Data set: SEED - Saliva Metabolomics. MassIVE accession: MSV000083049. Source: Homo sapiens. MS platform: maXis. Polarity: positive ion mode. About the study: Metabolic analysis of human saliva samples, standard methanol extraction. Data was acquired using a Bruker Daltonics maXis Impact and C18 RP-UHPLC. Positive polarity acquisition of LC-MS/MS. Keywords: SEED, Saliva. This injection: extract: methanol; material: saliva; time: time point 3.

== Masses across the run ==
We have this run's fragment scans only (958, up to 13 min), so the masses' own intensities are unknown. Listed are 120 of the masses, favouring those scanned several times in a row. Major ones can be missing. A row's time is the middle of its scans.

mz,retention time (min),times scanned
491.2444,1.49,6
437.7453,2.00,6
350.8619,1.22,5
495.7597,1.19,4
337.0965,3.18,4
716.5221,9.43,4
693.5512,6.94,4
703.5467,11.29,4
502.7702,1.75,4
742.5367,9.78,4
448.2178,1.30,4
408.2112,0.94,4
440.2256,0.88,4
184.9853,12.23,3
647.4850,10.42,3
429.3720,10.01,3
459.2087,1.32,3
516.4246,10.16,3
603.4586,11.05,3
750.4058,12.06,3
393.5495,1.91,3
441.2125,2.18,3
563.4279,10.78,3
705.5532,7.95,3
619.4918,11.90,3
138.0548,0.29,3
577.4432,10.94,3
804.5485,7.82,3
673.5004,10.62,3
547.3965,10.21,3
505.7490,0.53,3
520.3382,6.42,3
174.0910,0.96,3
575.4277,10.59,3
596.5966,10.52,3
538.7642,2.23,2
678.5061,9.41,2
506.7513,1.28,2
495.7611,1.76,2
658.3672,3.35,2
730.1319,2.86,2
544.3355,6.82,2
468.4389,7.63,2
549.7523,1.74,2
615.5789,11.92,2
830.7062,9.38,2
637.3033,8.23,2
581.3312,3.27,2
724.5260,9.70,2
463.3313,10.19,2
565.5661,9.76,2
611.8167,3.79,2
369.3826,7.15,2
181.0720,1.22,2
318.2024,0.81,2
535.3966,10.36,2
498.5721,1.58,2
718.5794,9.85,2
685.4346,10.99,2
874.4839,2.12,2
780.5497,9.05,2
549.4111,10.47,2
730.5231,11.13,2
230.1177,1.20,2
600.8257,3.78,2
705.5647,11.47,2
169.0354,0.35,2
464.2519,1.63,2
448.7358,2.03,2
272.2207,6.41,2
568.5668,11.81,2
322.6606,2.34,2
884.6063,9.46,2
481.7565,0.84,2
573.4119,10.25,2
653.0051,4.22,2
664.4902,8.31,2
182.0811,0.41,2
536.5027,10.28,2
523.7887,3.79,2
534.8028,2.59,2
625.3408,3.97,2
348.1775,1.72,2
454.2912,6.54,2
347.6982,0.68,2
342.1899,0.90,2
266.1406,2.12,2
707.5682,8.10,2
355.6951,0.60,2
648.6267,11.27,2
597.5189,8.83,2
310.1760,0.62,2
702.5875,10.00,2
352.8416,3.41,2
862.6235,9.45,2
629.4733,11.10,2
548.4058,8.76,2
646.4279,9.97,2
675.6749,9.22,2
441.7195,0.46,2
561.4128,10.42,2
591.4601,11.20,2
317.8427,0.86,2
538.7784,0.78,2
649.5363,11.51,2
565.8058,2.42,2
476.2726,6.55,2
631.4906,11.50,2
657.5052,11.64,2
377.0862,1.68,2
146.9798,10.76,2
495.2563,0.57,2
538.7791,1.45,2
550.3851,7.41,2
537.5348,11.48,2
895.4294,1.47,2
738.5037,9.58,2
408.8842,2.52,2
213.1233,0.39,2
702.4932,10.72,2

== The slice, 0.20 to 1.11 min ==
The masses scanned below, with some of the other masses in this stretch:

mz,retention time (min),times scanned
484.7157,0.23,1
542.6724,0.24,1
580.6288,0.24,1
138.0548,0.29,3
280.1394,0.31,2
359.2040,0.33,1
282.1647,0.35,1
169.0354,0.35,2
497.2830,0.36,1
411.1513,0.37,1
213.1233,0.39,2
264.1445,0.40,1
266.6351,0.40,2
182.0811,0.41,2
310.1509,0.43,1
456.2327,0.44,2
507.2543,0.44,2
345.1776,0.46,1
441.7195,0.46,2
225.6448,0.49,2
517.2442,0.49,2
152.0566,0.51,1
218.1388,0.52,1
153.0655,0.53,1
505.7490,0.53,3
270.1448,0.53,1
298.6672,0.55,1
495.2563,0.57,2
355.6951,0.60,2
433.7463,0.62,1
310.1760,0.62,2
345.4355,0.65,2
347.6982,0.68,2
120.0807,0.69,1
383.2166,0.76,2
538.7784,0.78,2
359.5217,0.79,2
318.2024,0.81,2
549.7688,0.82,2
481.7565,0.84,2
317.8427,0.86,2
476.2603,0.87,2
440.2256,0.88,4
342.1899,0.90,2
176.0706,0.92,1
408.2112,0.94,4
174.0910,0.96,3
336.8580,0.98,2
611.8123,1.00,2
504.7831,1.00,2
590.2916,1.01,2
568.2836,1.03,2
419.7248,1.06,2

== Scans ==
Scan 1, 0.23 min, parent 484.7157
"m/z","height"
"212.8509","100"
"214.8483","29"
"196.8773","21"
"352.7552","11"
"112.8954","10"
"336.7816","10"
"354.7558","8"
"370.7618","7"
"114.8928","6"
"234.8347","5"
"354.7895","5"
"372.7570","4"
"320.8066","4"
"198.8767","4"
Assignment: Reads as inorganic or metal-containing ion. (p = 0.80)

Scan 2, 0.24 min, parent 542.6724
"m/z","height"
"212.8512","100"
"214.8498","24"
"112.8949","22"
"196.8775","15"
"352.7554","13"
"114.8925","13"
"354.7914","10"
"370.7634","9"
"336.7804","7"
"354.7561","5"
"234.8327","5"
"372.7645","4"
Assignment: Reads as inorganic or metal-containing ion. (p = 0.80)

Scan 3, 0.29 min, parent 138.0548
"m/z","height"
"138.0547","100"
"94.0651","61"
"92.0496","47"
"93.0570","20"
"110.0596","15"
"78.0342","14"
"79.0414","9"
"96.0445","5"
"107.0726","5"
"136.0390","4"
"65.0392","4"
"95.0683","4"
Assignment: Composition C7H8NO2+; not identified further. (p = 1.00). Class: Pyridines and derivatives.
Fragment ions:
138.0547 = C7H8NO2+ (precursor)
110.0596 = C6H8NO+ (CO lost)
96.0445 = C5H6NO+ (C2H2O lost)
94.0651 = C6H8N+ (CO2 lost)
93.0570 = C6H7N+•
92.0496 = C6H6N+ (CH2O2 lost)
79.0414 = C5H5N+•
78.0342 = C5H4N+ (C2H4O2 lost)
65.0392 = C5H5+ (C2H3NO2 lost)

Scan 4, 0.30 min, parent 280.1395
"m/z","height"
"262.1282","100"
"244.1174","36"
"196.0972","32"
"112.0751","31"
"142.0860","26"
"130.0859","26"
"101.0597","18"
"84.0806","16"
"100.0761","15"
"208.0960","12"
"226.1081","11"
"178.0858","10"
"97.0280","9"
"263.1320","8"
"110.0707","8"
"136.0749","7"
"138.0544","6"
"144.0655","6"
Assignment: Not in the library, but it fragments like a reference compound (CC(CO)NC(C=O)C(O)C(O)C(O)CO) offset by +42.0106 = +C2H2O. So [M+H]+ of C11H21NO7. The formula is firmer than the structure.
Fragment ions:
262.1282 = C11H20NO6+ (H2O lost)
244.1174 = C11H18NO5+ (2 H2O lost)
226.1081 = C11H16NO4+ (3 H2O lost)
208.0960 = C11H14NO3+
196.0972 = C10H14NO3+
144.0655 = C6H10NO3+
142.0860 = C7H12NO2+
130.0859 = C6H12NO2+
112.0751 = C6H10NO+
100.0761 = C5H10NO+
97.0280 = C5H5O2+
84.0806 = C5H10N+

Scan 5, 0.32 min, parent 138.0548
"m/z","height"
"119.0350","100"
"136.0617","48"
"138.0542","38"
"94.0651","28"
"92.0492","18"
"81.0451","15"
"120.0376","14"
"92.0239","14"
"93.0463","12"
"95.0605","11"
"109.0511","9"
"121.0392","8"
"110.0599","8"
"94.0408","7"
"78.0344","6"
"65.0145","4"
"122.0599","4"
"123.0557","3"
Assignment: Composition C7H8NO2+; not identified further. Much of the strong signal is not assigned to this ion.

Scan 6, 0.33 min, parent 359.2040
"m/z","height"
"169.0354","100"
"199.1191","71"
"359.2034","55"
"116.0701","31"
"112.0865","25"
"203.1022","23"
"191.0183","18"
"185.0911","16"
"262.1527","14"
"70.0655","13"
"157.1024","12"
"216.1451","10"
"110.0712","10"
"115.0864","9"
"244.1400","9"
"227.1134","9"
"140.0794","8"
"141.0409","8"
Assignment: Ion formula probably C14H27N6O5+. (p = 0.58).
Fragment ions:
359.2034 = C14H27N6O5+ (precursor)
244.1400 = C9H18N5O3+
227.1134 = C9H15N4O3+
216.1451 = C8H18N5O2+
203.1022 = C8H15N2O4+
199.1191 = C8H15N4O2+
185.0911 = C8H13N2O3+
169.0354 = C5H5N4O3+
141.0409 = C4H5N4O2+
116.0701 = C5H10NO2+
115.0864 = C5H11N2O+
112.0865 = C5H10N3+
110.0712 = C5H8N3+
70.0655 = C4H8N+
Ranked candidates for C14H26N6O5 [M+H]+:
Arg-Ser-Pro, NC(N)=NCCCC(N)C(=O)NC(CO)C(=O)N1CCCC1C(=O)O: 23%
Ser-Arg-Pro, NC(N)=NCCCC(NC(=O)C(N)CO)C(=O)N1CCCC1C(=O)O: 9%
not listed: 68%

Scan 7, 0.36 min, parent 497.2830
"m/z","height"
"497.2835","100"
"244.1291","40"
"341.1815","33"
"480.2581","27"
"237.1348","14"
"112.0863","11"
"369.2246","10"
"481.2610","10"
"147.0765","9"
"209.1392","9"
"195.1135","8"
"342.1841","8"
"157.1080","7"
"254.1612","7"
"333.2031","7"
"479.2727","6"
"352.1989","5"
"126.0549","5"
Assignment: C21H37N8O6+; most likely C21H36N8O6 as [M+H]+. No structure assigned. (p = 0.99). Class: Polypeptides.
Fragment ions:
497.2835 = C21H37N8O6+ (precursor)
480.2581 = C21H34N7O6+ (NH3 lost)
479.2727 = C21H35N8O5+ (H2O lost)
341.1815 = C15H25N4O5+
254.1612 = C11H20N5O2+
237.1348 = C11H17N4O2+
209.1392 = C10H17N4O+
157.1080 = C6H13N4O+
147.0765 = C5H11N2O3+
126.0549 = C6H8NO2+
112.0863 = C5H10N3+
Ranked candidates for C21H36N8O6 [M+H]+:
N=C(N)NCCCC(N)C(=O)N1CCCC1C(=O)N1CCCC1C(=O)NC(CCC(N)=O)C(=O)O (in silico): 11%
not listed: 89%

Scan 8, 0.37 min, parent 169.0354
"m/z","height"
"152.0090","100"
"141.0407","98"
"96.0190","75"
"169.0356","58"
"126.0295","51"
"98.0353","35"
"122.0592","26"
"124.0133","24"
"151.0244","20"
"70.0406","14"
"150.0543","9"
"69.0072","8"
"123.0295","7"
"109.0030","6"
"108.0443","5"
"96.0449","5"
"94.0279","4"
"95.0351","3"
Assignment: [M+H]+ of C5H4N4O3. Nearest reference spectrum Uric acid, O=c1[nH]c(=O)c2[nH]c(=O)[nH]c2[nH]1; the fit is partial, so an isomer is as likely. Compound class: Organoheterocyclic compounds > Imidazopyrimidines.
Fragment ions:
169.0356 = C5H5N4O3+ (precursor)
151.0244 = C5H3N4O2+ (H2O lost)
141.0407 = C4H5N4O2+ (CO lost)
126.0295 = C4H4N3O2+ (HNCO lost)
124.0133 = C4H2N3O2+ (CH3NO lost)
123.0295 = C4H3N4O+ (CH2O2 lost)
109.0030 = C4HN2O2+ (CH4N2O lost)
98.0353 = C3H4N3O+ (C2HNO2 lost)
96.0190 = C3H2N3O+ (C2H3NO2 lost)
69.0072 = C2HN2O+

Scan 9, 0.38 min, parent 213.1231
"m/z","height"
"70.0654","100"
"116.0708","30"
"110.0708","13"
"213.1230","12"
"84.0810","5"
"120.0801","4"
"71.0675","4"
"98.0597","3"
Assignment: Composition C10H17N2O3+; not identified further. (p = 1.00). Class: Carboxylic acids and derivatives. May be an in-source fragment.
Fragment ions:
213.1230 = C10H17N2O3+ (precursor)
116.0708 = C5H10NO2+ (C5H7NO lost)
84.0810 = C5H10N+
70.0654 = C4H8N+

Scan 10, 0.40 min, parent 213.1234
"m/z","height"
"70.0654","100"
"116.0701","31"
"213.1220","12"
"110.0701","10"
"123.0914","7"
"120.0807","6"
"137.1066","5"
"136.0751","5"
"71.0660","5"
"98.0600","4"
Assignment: Composition C10H17N2O3+; not identified further. (p = 1.00). Class: Carboxylic acids and derivatives. May be an in-source fragment.
Fragment ions:
213.1220 = C10H17N2O3+ (precursor)
137.1066 = C8H13N2+ (C2H4O3 lost)
136.0751 = C8H10NO+ (C2H7NO2 lost)
123.0914 = C7H11N2+ (C3H6O3 lost)
120.0807 = C8H10N+ (C2H7NO3 lost)
116.0701 = C5H10NO2+ (C5H7NO lost)
98.0600 = C5H8NO+
70.0654 = C4H8N+

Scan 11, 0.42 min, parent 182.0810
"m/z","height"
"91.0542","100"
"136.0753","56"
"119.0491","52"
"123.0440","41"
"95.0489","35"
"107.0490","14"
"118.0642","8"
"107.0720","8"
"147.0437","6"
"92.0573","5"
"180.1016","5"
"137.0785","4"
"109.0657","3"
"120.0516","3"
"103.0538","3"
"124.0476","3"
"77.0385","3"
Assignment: [M+H]+, C9H11NO3, NC(Cc1ccc(O)cc1)C(=O)O, Tyrosine [level 2]. (Carboxylic acids and derivatives).
Fragment ions:
147.0437 = C9H7O2+ (H2O + NH3 lost)
136.0753 = C8H10NO+ tyrosine immonium
123.0440 = C7H7O2+ (C2H5NO lost)
119.0491 = C8H7O+ (CH5NO2 lost)
118.0642 = C8H8N+ (CH2O2 + H2O lost)
107.0490 = C7H7O+ hydroxybenzyl
103.0538 = C8H7+ (CH5NO3 lost)
95.0489 = C6H7O+ (C3H5NO2 lost)
91.0542 = C7H7+ benzyl/tropylium
77.0385 = C6H5+ phenyl

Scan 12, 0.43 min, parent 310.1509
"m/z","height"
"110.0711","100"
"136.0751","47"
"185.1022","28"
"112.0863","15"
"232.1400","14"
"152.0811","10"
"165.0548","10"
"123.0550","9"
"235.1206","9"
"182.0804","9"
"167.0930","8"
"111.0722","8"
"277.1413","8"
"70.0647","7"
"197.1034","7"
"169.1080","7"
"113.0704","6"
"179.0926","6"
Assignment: C13H20N5O4+; most likely C13H19N5O4 as [M+H]+. No structure assigned. (p = 0.97).
Fragment ions:
197.1034 = C8H13N4O2+
185.1022 = C7H13N4O2+
182.0804 = C9H12NO3+
179.0926 = C8H11N4O+
169.1080 = C7H13N4O+
167.0930 = C7H11N4O+
165.0548 = C9H9O3+
152.0811 = C7H10N3O+
136.0751 = C8H10NO+
123.0550 = C6H7N2O+
113.0704 = C5H9N2O+
112.0863 = C5H10N3+
110.0711 = C5H8N3+
70.0647 = C4H8N+
Ranked candidates for C13H19N5O4 [M+H]+:
O=C(O)CNC(=O)C(Cc1cnc[nH]1)NC(=O)C1CCCN1: 10%
NC(Cc1cnc[nH]1)C(=O)NCC(=O)N1CCCC1C(=O)O: 4%
not listed: 86%

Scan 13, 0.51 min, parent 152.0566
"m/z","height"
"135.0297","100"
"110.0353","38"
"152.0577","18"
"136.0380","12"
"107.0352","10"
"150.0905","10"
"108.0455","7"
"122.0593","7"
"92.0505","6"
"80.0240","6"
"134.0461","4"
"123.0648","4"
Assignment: Composition C5H6N5O+; not identified further. (p = 1.00). Class: Imidazopyrimidines.
Fragment ions:
152.0577 = C5H6N5O+ (precursor)
136.0380 = C5H4N4O+•
135.0297 = C5H3N4O+ (NH3 lost)
134.0461 = C5H4N5+ (H2O lost)
110.0353 = C4H4N3O+ (CH2N2 lost)
107.0352 = C4H3N4+ (CH3NO lost)
80.0240 = C3H2N3+ (C2H4N2O lost)

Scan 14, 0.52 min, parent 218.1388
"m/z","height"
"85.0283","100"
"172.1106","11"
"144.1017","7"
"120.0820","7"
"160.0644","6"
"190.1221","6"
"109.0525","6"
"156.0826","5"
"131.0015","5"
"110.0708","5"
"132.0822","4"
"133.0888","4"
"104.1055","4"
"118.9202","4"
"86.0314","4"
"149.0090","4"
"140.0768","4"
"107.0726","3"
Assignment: Composition C10H20NO4+; not identified further. (p = 0.99).
Fragment ions:
144.1017 = C7H14NO2+ (C3H6O2 lost)
85.0283 = C4H5O2+

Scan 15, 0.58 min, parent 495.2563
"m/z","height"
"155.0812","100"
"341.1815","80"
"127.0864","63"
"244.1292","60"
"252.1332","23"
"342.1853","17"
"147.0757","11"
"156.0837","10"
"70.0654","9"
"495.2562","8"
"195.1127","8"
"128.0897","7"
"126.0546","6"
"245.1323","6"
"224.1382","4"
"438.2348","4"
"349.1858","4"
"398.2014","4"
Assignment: C22H35N6O7+; most likely C22H34N6O7 as [M+H]+. No structure assigned. (p = 1.00). Class: Polypeptides.
Fragment ions:
495.2562 = C22H35N6O7+ (precursor)
438.2348 = C20H32N5O6+ (C2H3NO lost)
349.1858 = C17H25N4O4+
341.1815 = C15H25N4O5+
252.1332 = C12H18N3O3+
244.1292 = C10H18N3O4+
224.1382 = C11H18N3O2+
195.1127 = C10H15N2O2+
155.0812 = C7H11N2O2+
147.0757 = C5H11N2O3+
127.0864 = C6H11N2O+
126.0546 = C6H8NO2+
70.0654 = C4H8N+
Ranked candidates for C22H34N6O7 [M+H]+:
NCC(=O)N1CCCC1C(=O)N1CCCC1C(=O)N1CCCC1C(=O)NC(CCC(N)=O)C(=O)O (in silico): 23%
not listed: 77%

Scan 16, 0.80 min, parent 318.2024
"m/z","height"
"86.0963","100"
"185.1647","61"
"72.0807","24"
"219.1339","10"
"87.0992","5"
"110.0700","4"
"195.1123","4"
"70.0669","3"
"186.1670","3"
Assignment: C14H28N3O5+; most likely C14H27N3O5 as [M+H]+. No structure assigned. (p = 0.96). Class: Polypeptides.
Fragment ions:
219.1339 = C9H19N2O4+ (C5H9NO lost)
185.1647 = C10H21N2O+
86.0963 = C5H12N+
72.0807 = C4H10N+
Ranked candidates for C14H27N3O5 [M+H]+:
Val-Ile-Ser, CCC(C)C(NC(=O)C(N)C(C)C)C(=O)NC(CO)C(=O)O: 13%
Val-Leu-Ser, CC(C)CC(NC(=O)C(N)C(C)C)C(=O)NC(CO)C(=O)O: 6%
Ile-Val-Ser, CCC(C)C(N)C(=O)NC(C(=O)NC(CO)C(=O)O)C(C)C: 6%
Leu-Val-Ser, CC(C)CC(N)C(=O)NC(C(=O)NC(CO)C(=O)O)C(C)C: 3%
not listed: 72%

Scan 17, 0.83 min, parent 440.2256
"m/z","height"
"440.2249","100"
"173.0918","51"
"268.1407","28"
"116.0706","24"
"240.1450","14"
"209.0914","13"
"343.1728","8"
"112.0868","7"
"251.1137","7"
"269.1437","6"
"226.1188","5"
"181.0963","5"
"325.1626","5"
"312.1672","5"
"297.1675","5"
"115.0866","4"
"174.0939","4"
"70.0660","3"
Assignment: C18H30N7O6+; most likely C18H29N7O6 as [M+H]+. No structure assigned. (p = 0.98). Class: Polypeptides.
Fragment ions:
440.2249 = C18H30N7O6+ (precursor)
251.1137 = C11H15N4O3+
226.1188 = C10H16N3O3+
209.0914 = C10H13N2O3+
181.0963 = C9H13N2O2+
173.0918 = C7H13N2O3+
116.0706 = C5H10NO2+
115.0866 = C5H11N2O+
112.0868 = C5H10N3+
Ranked candidates for C18H29N7O6 [M+H]+:
N=C(N)NCCCC(NC(=O)C1CCC(=O)N1)C(=O)NCC(=O)N1CCCC1C(=O)O (in silico): 21%
not listed: 79%

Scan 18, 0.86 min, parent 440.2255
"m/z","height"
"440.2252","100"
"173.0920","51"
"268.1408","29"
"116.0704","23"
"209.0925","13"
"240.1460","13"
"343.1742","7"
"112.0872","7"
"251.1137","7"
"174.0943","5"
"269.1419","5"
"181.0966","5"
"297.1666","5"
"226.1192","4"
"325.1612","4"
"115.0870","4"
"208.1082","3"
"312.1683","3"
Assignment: C18H30N7O6+; most likely C18H29N7O6 as [M+H]+. No structure assigned. (p = 0.98). Class: Polypeptides.
Fragment ions:
440.2252 = C18H30N7O6+ (precursor)
325.1612 = C13H21N6O4+
297.1666 = C12H21N6O3+
251.1137 = C11H15N4O3+
209.0925 = C10H13N2O3+
208.1082 = C10H14N3O2+
181.0966 = C9H13N2O2+
173.0920 = C7H13N2O3+
116.0704 = C5H10NO2+
115.0870 = C5H11N2O+
112.0872 = C5H10N3+
Ranked candidates for C18H29N7O6 [M+H]+:
N=C(N)NCCCC(NC(=O)C1CCC(=O)N1)C(=O)NCC(=O)N1CCCC1C(=O)O (in silico): 21%
not listed: 79%

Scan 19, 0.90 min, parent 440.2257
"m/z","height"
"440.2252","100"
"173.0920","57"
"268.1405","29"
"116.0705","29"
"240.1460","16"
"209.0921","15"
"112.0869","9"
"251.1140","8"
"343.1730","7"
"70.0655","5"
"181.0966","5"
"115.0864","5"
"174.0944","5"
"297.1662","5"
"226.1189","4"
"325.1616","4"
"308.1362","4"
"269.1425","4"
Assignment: C18H30N7O6+; most likely C18H29N7O6 as [M+H]+. No structure assigned. (p = 0.98). Class: Polypeptides.
Fragment ions:
440.2252 = C18H30N7O6+ (precursor)
297.1662 = C12H21N6O3+
268.1405 = C11H18N5O3+
251.1140 = C11H15N4O3+
226.1189 = C10H16N3O3+
209.0921 = C10H13N2O3+
181.0966 = C9H13N2O2+
173.0920 = C7H13N2O3+
116.0705 = C5H10NO2+
115.0864 = C5H11N2O+
112.0869 = C5H10N3+
70.0655 = C4H8N+
Ranked candidates for C18H29N7O6 [M+H]+:
N=C(N)NCCCC(NC(=O)C1CCC(=O)N1)C(=O)NCC(=O)N1CCCC1C(=O)O (in silico): 21%
not listed: 79%

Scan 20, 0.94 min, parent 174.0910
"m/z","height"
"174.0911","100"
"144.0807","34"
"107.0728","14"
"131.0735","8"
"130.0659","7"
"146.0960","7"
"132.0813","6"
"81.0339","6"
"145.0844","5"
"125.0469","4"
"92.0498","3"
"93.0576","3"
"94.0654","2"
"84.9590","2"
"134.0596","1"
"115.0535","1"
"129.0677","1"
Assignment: Composition C11H12NO+; not identified further. (p = 0.99).
Fragment ions:
174.0911 = C11H12NO+ (precursor)
146.0960 = C10H12N+ (CO lost)
144.0807 = C10H10N+ (CH2O lost)
132.0813 = C9H10N+ (C2H2O lost)
131.0735 = C9H9N+•
107.0728 = C7H9N+•
94.0654 = C6H8N+ (C5H4O lost)
92.0498 = C6H6N+ (C5H6O lost)
81.0339 = C5H5O+ (C6H7N lost)
Ranked candidates:
C[n+]1cccc(Cc2ccco2)c1 as [M]+ (in silico): 6%
5-(furan-2-ylmethyl)-2-methylpyridine, Cc1ccc(Cc2ccco2)cn1 as [M+H]+: 4%
not listed: 90%

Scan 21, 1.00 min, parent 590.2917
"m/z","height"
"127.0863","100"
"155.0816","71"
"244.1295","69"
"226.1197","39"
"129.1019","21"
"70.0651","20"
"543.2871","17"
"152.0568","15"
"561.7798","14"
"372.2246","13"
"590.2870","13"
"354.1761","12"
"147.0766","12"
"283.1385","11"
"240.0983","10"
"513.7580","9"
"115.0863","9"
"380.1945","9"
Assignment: Small ions: 115.0863 C5H11N2O+, 70.0651 C4H8N+. Possible markers: 70.0651 (proline immonium). Formula: undetermined. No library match.

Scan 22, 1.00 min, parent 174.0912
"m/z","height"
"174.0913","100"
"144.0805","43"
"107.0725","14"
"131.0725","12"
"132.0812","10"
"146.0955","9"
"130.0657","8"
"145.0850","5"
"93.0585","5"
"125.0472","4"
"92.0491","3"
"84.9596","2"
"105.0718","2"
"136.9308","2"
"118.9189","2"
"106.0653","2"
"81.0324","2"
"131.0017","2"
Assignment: Composition C11H12NO+; not identified further. (p = 0.99).
Fragment ions:
174.0913 = C11H12NO+ (precursor)
146.0955 = C10H12N+ (CO lost)
144.0805 = C10H10N+ (CH2O lost)
132.0812 = C9H10N+ (C2H2O lost)
131.0725 = C9H9N+•
130.0657 = C9H8N+ (C2H4O lost)
107.0725 = C7H9N+•
106.0653 = C7H8N+ (C4H4O lost)
92.0491 = C6H6N+ (C5H6O lost)
81.0324 = C5H5O+ (C6H7N lost)
Ranked candidates:
C[n+]1cccc(Cc2ccco2)c1 as [M]+ (in silico): 6%
5-(furan-2-ylmethyl)-2-methylpyridine, Cc1ccc(Cc2ccco2)cn1 as [M+H]+: 4%
not listed: 90%

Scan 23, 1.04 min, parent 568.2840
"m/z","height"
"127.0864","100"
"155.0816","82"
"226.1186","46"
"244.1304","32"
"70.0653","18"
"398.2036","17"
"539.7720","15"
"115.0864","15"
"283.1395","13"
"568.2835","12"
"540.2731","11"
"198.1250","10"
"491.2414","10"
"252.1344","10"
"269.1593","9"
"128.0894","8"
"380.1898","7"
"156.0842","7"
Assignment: Small ions: 115.0864 C5H11N2O+, 70.0653 C4H8N+. Possible markers: 70.0653 (proline immonium). Formula: undetermined. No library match.

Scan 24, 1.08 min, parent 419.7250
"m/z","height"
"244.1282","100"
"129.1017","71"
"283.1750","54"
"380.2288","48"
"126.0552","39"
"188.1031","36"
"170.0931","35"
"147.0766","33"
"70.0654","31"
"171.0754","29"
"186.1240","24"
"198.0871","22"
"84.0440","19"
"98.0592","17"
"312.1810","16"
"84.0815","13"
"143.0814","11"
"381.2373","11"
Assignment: Small ions: 171.0754 C7H11N2O3+, 126.0552 C6H8NO2+, 84.0815 C5H10N+, 84.0440 C4H6NO+, 70.0654 C4H8N+. Possible markers: 84.0440 (glutamate or glutamine fragment), 70.0654 (proline immonium). Formula: undetermined. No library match.

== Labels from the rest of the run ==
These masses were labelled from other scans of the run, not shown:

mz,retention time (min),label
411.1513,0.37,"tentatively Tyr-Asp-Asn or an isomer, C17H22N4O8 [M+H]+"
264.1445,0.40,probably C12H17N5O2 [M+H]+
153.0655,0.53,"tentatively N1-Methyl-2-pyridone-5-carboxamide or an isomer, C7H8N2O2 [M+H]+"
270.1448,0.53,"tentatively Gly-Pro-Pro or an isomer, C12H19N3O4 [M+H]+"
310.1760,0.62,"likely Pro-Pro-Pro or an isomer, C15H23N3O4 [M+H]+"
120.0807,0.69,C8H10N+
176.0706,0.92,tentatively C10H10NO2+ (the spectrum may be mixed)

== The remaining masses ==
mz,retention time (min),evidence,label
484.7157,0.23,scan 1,probably an inorganic or metal-containing ion
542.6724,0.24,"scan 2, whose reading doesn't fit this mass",unassigned
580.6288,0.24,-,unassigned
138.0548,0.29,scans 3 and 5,C7H8NO2+
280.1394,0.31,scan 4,probably C11H21NO7 [M+H]+
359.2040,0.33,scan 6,tentatively C14H27N6O5+
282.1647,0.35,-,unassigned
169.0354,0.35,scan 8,"tentatively Uric acid or an isomer, C5H4N4O3 [M+H]+"
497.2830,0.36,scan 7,probably C21H36N8O6 [M+H]+
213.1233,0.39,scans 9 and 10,C10H17N2O3+
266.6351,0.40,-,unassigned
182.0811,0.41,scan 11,"putatively Tyrosine, C9H11NO3 [M+H]+"
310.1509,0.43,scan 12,probably C13H19N5O4 [M+H]+
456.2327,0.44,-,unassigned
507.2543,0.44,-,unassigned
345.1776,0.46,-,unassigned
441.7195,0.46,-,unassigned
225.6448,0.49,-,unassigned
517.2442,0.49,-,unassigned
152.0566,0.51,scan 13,C5H6N5O+
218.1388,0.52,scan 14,C10H20NO4+
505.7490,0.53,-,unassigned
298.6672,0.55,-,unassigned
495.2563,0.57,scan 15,probably C22H34N6O7 [M+H]+
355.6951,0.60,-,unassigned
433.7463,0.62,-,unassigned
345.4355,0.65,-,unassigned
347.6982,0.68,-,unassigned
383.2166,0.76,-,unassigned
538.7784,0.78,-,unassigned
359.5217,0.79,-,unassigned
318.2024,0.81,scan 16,probably C14H27N3O5 [M+H]+
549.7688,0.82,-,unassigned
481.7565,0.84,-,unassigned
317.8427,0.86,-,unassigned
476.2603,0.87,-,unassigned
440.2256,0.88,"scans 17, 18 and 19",probably C18H29N7O6 [M+H]+
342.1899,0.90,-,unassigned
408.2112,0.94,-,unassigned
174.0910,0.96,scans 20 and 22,C11H12NO+
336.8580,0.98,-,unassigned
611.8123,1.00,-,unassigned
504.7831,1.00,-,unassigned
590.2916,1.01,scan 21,unassigned
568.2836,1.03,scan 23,unassigned
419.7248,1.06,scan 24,unassigned